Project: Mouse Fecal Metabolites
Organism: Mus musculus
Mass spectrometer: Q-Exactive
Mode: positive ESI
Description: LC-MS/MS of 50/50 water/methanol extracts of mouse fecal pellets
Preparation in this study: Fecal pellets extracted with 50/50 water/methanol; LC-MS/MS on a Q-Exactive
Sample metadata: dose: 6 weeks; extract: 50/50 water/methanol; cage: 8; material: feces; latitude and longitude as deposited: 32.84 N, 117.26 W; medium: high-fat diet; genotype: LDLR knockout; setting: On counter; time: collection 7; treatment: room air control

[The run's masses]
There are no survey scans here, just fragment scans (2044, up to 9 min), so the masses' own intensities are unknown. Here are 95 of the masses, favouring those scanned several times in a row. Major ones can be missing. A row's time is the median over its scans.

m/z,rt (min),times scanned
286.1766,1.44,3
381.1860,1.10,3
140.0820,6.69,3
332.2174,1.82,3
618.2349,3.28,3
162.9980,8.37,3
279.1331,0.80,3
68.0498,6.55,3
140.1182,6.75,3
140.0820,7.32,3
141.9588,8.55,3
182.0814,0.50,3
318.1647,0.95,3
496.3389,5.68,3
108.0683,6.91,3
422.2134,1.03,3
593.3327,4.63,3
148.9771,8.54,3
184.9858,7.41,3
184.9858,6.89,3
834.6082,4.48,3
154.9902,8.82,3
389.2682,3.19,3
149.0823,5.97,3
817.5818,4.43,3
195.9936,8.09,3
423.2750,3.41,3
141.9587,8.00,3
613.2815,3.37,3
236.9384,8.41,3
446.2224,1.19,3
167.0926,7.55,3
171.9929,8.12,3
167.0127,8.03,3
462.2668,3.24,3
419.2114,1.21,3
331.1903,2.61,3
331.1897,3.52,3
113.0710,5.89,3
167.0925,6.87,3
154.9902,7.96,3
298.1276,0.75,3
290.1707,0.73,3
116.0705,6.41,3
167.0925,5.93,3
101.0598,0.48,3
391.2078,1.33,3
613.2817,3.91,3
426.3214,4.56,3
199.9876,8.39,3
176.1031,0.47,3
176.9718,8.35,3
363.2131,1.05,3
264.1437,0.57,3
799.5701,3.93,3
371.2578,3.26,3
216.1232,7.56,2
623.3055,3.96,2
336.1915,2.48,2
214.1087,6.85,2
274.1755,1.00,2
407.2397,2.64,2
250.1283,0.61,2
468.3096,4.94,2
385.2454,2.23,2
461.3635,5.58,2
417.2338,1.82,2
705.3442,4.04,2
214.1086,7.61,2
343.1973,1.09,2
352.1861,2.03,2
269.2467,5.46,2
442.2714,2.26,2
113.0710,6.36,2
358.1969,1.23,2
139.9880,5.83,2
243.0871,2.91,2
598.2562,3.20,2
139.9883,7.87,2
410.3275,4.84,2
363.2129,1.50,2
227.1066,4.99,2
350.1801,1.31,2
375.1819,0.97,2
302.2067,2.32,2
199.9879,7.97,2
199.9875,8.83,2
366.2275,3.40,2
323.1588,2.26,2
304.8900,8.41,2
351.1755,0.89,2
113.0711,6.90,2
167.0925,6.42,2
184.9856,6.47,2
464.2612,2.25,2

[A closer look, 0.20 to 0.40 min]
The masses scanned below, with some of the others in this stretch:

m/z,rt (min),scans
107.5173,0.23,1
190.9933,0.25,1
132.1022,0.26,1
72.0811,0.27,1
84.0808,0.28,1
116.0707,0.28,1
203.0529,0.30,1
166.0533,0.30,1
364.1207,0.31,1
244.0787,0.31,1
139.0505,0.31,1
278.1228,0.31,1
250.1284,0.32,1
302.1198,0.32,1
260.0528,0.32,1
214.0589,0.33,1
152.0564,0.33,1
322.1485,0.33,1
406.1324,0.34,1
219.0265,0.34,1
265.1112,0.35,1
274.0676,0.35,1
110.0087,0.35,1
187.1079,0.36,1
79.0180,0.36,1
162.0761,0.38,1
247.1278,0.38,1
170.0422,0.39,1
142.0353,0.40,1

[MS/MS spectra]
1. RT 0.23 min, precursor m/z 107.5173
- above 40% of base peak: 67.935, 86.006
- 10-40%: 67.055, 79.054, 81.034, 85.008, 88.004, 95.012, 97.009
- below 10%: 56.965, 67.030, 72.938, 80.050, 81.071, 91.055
Unknown.

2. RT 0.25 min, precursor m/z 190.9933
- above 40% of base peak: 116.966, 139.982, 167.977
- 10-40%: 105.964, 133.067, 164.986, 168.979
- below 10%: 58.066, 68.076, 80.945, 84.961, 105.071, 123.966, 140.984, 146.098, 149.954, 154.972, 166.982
Likely inorganic or metal-containing ion.

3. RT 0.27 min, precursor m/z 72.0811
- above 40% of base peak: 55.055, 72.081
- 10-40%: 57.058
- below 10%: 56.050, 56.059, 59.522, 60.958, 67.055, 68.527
Ion formula probably C4H10N+. Possibly formed in the source.
Peak formulas, by exact mass:
m/z 72.081 C4H10N+ precursor
m/z 56.050 C3H6N+ loss of CH4
m/z 55.055 C4H7+ loss of NH3

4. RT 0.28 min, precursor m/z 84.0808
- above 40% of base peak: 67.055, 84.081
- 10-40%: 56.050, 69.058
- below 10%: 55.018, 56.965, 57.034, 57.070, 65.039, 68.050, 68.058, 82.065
Likely formula C5H9N ([M+H]+, ion C5H10N+).
Peak formulas, by exact mass:
m/z 84.081 C5H10N+ precursor
m/z 67.055 C5H7+ loss of NH3
m/z 57.070 C4H9+ loss of HCN
m/z 56.050 C3H6N+ loss of C2H4

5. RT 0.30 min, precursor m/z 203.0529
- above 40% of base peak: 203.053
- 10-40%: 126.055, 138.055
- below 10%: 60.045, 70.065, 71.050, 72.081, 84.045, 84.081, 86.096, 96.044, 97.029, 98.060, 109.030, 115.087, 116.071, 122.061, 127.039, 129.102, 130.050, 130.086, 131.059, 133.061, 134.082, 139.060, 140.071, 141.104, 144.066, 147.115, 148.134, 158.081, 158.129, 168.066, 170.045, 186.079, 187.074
By mass alone: 130.050 C5H8NO3+, 84.045 C4H6NO+, 60.045 C2H6NO+.

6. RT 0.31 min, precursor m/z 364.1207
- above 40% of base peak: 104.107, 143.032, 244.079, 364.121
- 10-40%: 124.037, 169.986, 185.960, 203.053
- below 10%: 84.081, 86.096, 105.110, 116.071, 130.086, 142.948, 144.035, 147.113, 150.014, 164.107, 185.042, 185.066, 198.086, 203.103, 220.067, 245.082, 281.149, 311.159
Likely formula C12H23NO10 ([M+Na]+, ion C12H23NNaO10+). This ion alone may not settle the call.
Peak formulas, by exact mass:
m/z 364.121 C12H23NNaO10+ precursor
m/z 244.079 C8H15NNaO6+
m/z 203.053 C6H12NaO6+
m/z 143.032 C4H8NaO4+
m/z 130.086 C6H12NO2+
m/z 124.037 C4H7NNaO2+
m/z 104.107 C5H14NO+
m/z 86.096 C5H12N+
m/z 84.081 C5H10N+

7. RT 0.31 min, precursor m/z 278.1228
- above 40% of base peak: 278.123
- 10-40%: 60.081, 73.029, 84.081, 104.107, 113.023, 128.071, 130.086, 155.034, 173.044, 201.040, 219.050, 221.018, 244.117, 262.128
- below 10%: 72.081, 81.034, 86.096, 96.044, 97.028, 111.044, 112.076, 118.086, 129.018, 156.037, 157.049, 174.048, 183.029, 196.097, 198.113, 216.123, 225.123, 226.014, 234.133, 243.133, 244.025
Ion formula probably C11H20NO7+.
Peak formulas, by exact mass:
m/z 278.123 C11H20NO7+ precursor
m/z 234.133 C10H20NO5+ loss of CO2
m/z 219.050 C8H11O7+ loss of C3H9N
m/z 216.123 C10H18NO4+ loss of CH2O3
m/z 201.040 C8H9O6+
m/z 198.113 C10H16NO3+ loss of CH4O4
m/z 196.097 C10H14NO3+
m/z 183.029 C8H7O5+
m/z 173.044 C7H9O5+
m/z 157.049 C7H9O4+
m/z 130.086 C6H12NO2+
m/z 129.018 C5H5O4+
m/z 128.071 C6H10NO2+
m/z 118.086 C5H12NO2+
m/z 113.023 C5H5O3+
m/z 112.076 C6H10NO+
m/z 111.044 C6H7O2+
m/z 104.107 C5H14NO+
m/z 97.028 C5H5O2+
m/z 96.044 C5H6NO+
m/z 86.096 C5H12N+
m/z 84.081 C5H10N+
m/z 81.034 C5H5O+
m/z 73.029 C3H5O2+
m/z 72.081 C4H10N+
m/z 60.081 C3H10N+

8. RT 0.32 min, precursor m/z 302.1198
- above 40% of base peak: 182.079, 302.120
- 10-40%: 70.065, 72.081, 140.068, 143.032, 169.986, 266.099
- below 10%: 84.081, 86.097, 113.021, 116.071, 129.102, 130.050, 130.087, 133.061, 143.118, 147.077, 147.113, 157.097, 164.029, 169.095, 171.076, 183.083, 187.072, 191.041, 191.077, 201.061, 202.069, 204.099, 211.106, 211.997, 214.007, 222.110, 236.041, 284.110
Ion formula probably C11H21NNaO7+.
Peak formulas, by exact mass:
m/z 302.120 C11H21NNaO7+ precursor
m/z 284.110 C11H19NNaO6+ loss of H2O
m/z 222.110 C10H17NNaO3+ loss of CH4O4
m/z 202.069 C6H13NNaO5+
m/z 182.079 C7H13NNaO3+
m/z 143.032 C4H8NaO4+
m/z 140.068 C5H11NNaO2+
m/z 130.087 C6H12NO2+
m/z 130.050 C5H8NO3+
m/z 116.071 C5H10NO2+
m/z 113.021 C3H6NaO3+
m/z 86.097 C5H12N+
m/z 84.081 C5H10N+
m/z 72.081 C4H10N+
m/z 70.065 C4H8N+
Structure candidates for C11H21NO7 [M+Na]+, most likely first:
CC(C)C(NC(C=O)C(O)C(O)C(O)CO)C(=O)O 19%
none of these 81%

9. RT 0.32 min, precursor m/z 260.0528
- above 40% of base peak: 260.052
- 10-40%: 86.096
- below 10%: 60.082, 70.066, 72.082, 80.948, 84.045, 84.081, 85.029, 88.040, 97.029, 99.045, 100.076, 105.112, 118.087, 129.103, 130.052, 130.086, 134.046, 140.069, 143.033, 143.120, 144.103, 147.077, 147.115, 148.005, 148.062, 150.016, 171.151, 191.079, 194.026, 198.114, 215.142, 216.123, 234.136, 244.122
Ion formula probably C8H15KNO6+. This ion alone may not settle the call.
Peak formulas, by exact mass:
m/z 260.052 C8H15KNO6+ precursor
m/z 143.033 C6H7O4+
m/z 130.086 C6H12NO2+
m/z 118.087 C5H12NO2+
m/z 100.076 C5H10NO+
m/z 97.029 C5H5O2+
m/z 86.096 C5H12N+
m/z 85.029 C4H5O2+
m/z 84.081 C5H10N+
m/z 84.045 C4H6NO+
m/z 72.082 C4H10N+
m/z 70.066 C4H8N+
m/z 60.082 C3H10N+

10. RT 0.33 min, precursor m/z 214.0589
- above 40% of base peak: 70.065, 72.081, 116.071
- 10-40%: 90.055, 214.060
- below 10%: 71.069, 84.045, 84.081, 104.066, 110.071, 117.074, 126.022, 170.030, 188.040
[M+K]+ of C6H13N3O3, probably Citrulline, NC(=O)NCCCC(N)C(=O)O.
Peak formulas, by exact mass:
m/z 214.060 C6H13KN3O3+ precursor
m/z 116.071 C5H10NO2+ loss of CH3KN2O
m/z 110.071 C5H8N3+
m/z 90.055 C3H8NO2+
m/z 84.081 C5H10N+
m/z 72.081 C4H10N+
m/z 70.065 C4H8N+
Structure candidates for C6H13N3O3 [M+K]+, most likely first:
Citrulline, NC(=O)NCCCC(N)C(=O)O 85%
none of these 15%

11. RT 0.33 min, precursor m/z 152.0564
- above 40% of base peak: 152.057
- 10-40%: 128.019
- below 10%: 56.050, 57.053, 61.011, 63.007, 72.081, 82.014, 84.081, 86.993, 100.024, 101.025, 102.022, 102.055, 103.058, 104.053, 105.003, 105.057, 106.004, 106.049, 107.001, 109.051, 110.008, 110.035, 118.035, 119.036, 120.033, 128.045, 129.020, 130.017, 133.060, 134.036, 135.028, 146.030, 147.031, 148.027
The ion is C5H6N5O+.

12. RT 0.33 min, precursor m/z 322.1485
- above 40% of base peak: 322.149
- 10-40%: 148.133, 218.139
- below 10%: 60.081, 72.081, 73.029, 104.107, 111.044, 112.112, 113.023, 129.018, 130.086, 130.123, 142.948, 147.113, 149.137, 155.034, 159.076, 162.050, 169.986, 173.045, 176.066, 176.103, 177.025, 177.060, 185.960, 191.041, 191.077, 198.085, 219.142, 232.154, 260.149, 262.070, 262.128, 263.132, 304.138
Ion formula probably C13H24NO8+.
Peak formulas, by exact mass:
m/z 322.149 C13H24NO8+ precursor
m/z 304.138 C13H22NO7+ loss of H2O
m/z 262.128 C11H20NO6+ loss of C2H4O2
m/z 260.149 C12H22NO5+ loss of CH2O3
m/z 232.154 C11H22NO4+ loss of C2H2O4
m/z 218.139 C10H20NO4+
m/z 173.045 C7H9O5+
m/z 155.034 C7H7O4+
m/z 148.133 C7H18NO2+
m/z 130.123 C7H16NO+
m/z 130.086 C6H12NO2+
m/z 129.018 C5H5O4+
m/z 113.023 C5H5O3+
m/z 104.107 C5H14NO+
m/z 73.029 C3H5O2+
m/z 72.081 C4H10N+
m/z 60.081 C3H10N+

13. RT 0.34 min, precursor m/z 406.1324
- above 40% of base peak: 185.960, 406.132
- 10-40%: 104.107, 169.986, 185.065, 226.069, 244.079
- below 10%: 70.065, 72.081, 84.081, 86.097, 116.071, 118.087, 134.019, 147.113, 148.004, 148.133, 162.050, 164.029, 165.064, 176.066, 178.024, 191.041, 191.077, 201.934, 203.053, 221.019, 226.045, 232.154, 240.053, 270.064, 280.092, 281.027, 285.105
Ion formula probably C14H25NNaO11+.
Peak formulas, by exact mass:
m/z 406.132 C14H25NNaO11+ precursor
m/z 244.079 C8H15NNaO6+
m/z 232.154 C11H22NO4+
m/z 226.069 C8H13NNaO5+
m/z 203.053 C6H12NaO6+
m/z 185.065 C5H13O7+
m/z 148.133 C7H18NO2+
m/z 104.107 C5H14NO+
m/z 84.081 C5H10N+
m/z 70.065 C4H8N+

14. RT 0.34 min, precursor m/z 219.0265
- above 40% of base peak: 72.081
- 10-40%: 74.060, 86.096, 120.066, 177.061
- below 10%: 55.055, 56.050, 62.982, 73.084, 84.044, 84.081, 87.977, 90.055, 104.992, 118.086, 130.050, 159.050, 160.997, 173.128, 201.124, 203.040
By mass alone: 74.060 C3H8NO+.

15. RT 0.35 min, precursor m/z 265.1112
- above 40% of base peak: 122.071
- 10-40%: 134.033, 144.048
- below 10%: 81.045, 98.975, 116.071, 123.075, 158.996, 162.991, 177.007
The ion is C12H17N4OS+. A better scan would help confirm this.
Peak formulas, by exact mass:
m/z 144.048 C6H10NOS+
m/z 122.071 C6H8N3+

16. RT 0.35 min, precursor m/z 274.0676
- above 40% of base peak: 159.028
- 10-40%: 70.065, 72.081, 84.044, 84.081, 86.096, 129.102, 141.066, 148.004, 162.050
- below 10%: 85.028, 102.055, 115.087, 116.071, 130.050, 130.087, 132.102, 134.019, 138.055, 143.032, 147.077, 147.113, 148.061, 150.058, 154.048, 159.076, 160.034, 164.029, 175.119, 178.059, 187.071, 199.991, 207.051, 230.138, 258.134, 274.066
Ranked ion formulas (unconfirmed): C9H12N3O7+ 0.29. By mass alone: 130.050 C5H8NO3+, 116.071 C5H10NO2+, 115.087 C5H11N2O+, 102.055 C4H8NO2+, 86.096 C5H12N+, 85.028 C4H5O2+, 84.081 C5H10N+, 84.044 C4H6NO+, 72.081 C4H10N+, 70.065 C4H8N+.

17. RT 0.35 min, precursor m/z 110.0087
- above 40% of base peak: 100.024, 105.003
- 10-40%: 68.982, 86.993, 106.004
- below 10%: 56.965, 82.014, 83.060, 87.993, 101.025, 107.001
Probably not a sample metabolite as such: magnesium adduct ion, MgC3H4NO2+.

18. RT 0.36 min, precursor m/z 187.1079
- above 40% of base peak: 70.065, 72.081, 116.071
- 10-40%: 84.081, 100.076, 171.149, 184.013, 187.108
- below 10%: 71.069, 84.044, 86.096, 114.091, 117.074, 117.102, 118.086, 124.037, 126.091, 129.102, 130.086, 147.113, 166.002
[M+H]+ of C8H14N2O3; probably Alanyl-proline, CC(N)C(=O)N1CCCC1C(=O)O or a near isomer.
Peak formulas, by exact mass:
m/z 187.108 C8H15N2O3+ precursor
m/z 130.086 C6H12NO2+ loss of C2H3NO
m/z 129.102 C6H13N2O+ loss of C2H2O2
m/z 118.086 C5H12NO2+ loss of C3H3NO
m/z 116.071 C5H10NO2+ loss of C3H5NO
m/z 100.076 C5H10NO+ loss of C3H5NO2
m/z 86.096 C5H12N+
m/z 84.081 C5H10N+
m/z 84.044 C4H6NO+
m/z 72.081 C4H10N+
m/z 70.065 C4H8N+

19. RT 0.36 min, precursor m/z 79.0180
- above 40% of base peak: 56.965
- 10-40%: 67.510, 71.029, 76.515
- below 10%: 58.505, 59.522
Ion formula probably C5H3O+. Possibly formed in the source. Some main peaks are unassigned, so the spectrum may be mixed.

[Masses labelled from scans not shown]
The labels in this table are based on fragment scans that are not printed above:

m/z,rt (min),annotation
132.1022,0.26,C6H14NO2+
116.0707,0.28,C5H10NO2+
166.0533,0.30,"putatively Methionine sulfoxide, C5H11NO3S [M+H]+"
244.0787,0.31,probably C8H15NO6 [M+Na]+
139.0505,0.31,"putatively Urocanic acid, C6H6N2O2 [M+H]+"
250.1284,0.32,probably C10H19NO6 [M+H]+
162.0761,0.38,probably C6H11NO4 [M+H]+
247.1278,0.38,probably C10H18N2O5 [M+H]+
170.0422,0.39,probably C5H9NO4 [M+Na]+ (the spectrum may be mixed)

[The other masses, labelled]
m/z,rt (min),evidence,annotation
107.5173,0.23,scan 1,unknown
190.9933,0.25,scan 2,probably an inorganic or metal-containing ion
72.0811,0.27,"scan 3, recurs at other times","tentatively C4H10N+ (perhaps background, or a peak's tail)"
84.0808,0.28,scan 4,probably C5H9N [M+H]+
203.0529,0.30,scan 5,unknown
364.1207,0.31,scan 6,probably C12H23NO10 [M+Na]+
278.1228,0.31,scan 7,tentatively C11H20NO7+
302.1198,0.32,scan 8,tentatively C11H21NNaO7+
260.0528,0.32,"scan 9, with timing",probably [M+K]+ of the molecule that gives 244.0787 (C8H15NO6)
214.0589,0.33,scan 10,"likely Citrulline, C6H13N3O3 [M+K]+"
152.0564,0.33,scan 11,probably C5H6N5O+
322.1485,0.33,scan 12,tentatively C13H24NO8+
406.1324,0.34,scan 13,tentatively C14H25NNaO11+
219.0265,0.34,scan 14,unknown
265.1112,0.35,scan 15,probably C12H17N4OS+
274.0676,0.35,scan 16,unknown
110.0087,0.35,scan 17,probably a magnesium adduct ion
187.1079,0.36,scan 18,"likely Alanyl-proline or an isomer, C8H14N2O3 [M+H]+"
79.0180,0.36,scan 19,tentatively C5H3O+ (the spectrum may be mixed)
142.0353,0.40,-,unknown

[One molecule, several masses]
- At 0.31 min, 2 masses probably come from one molecule, C8H15NO6: 244.0787 [M+Na]+ and 260.0528 [M+K]+.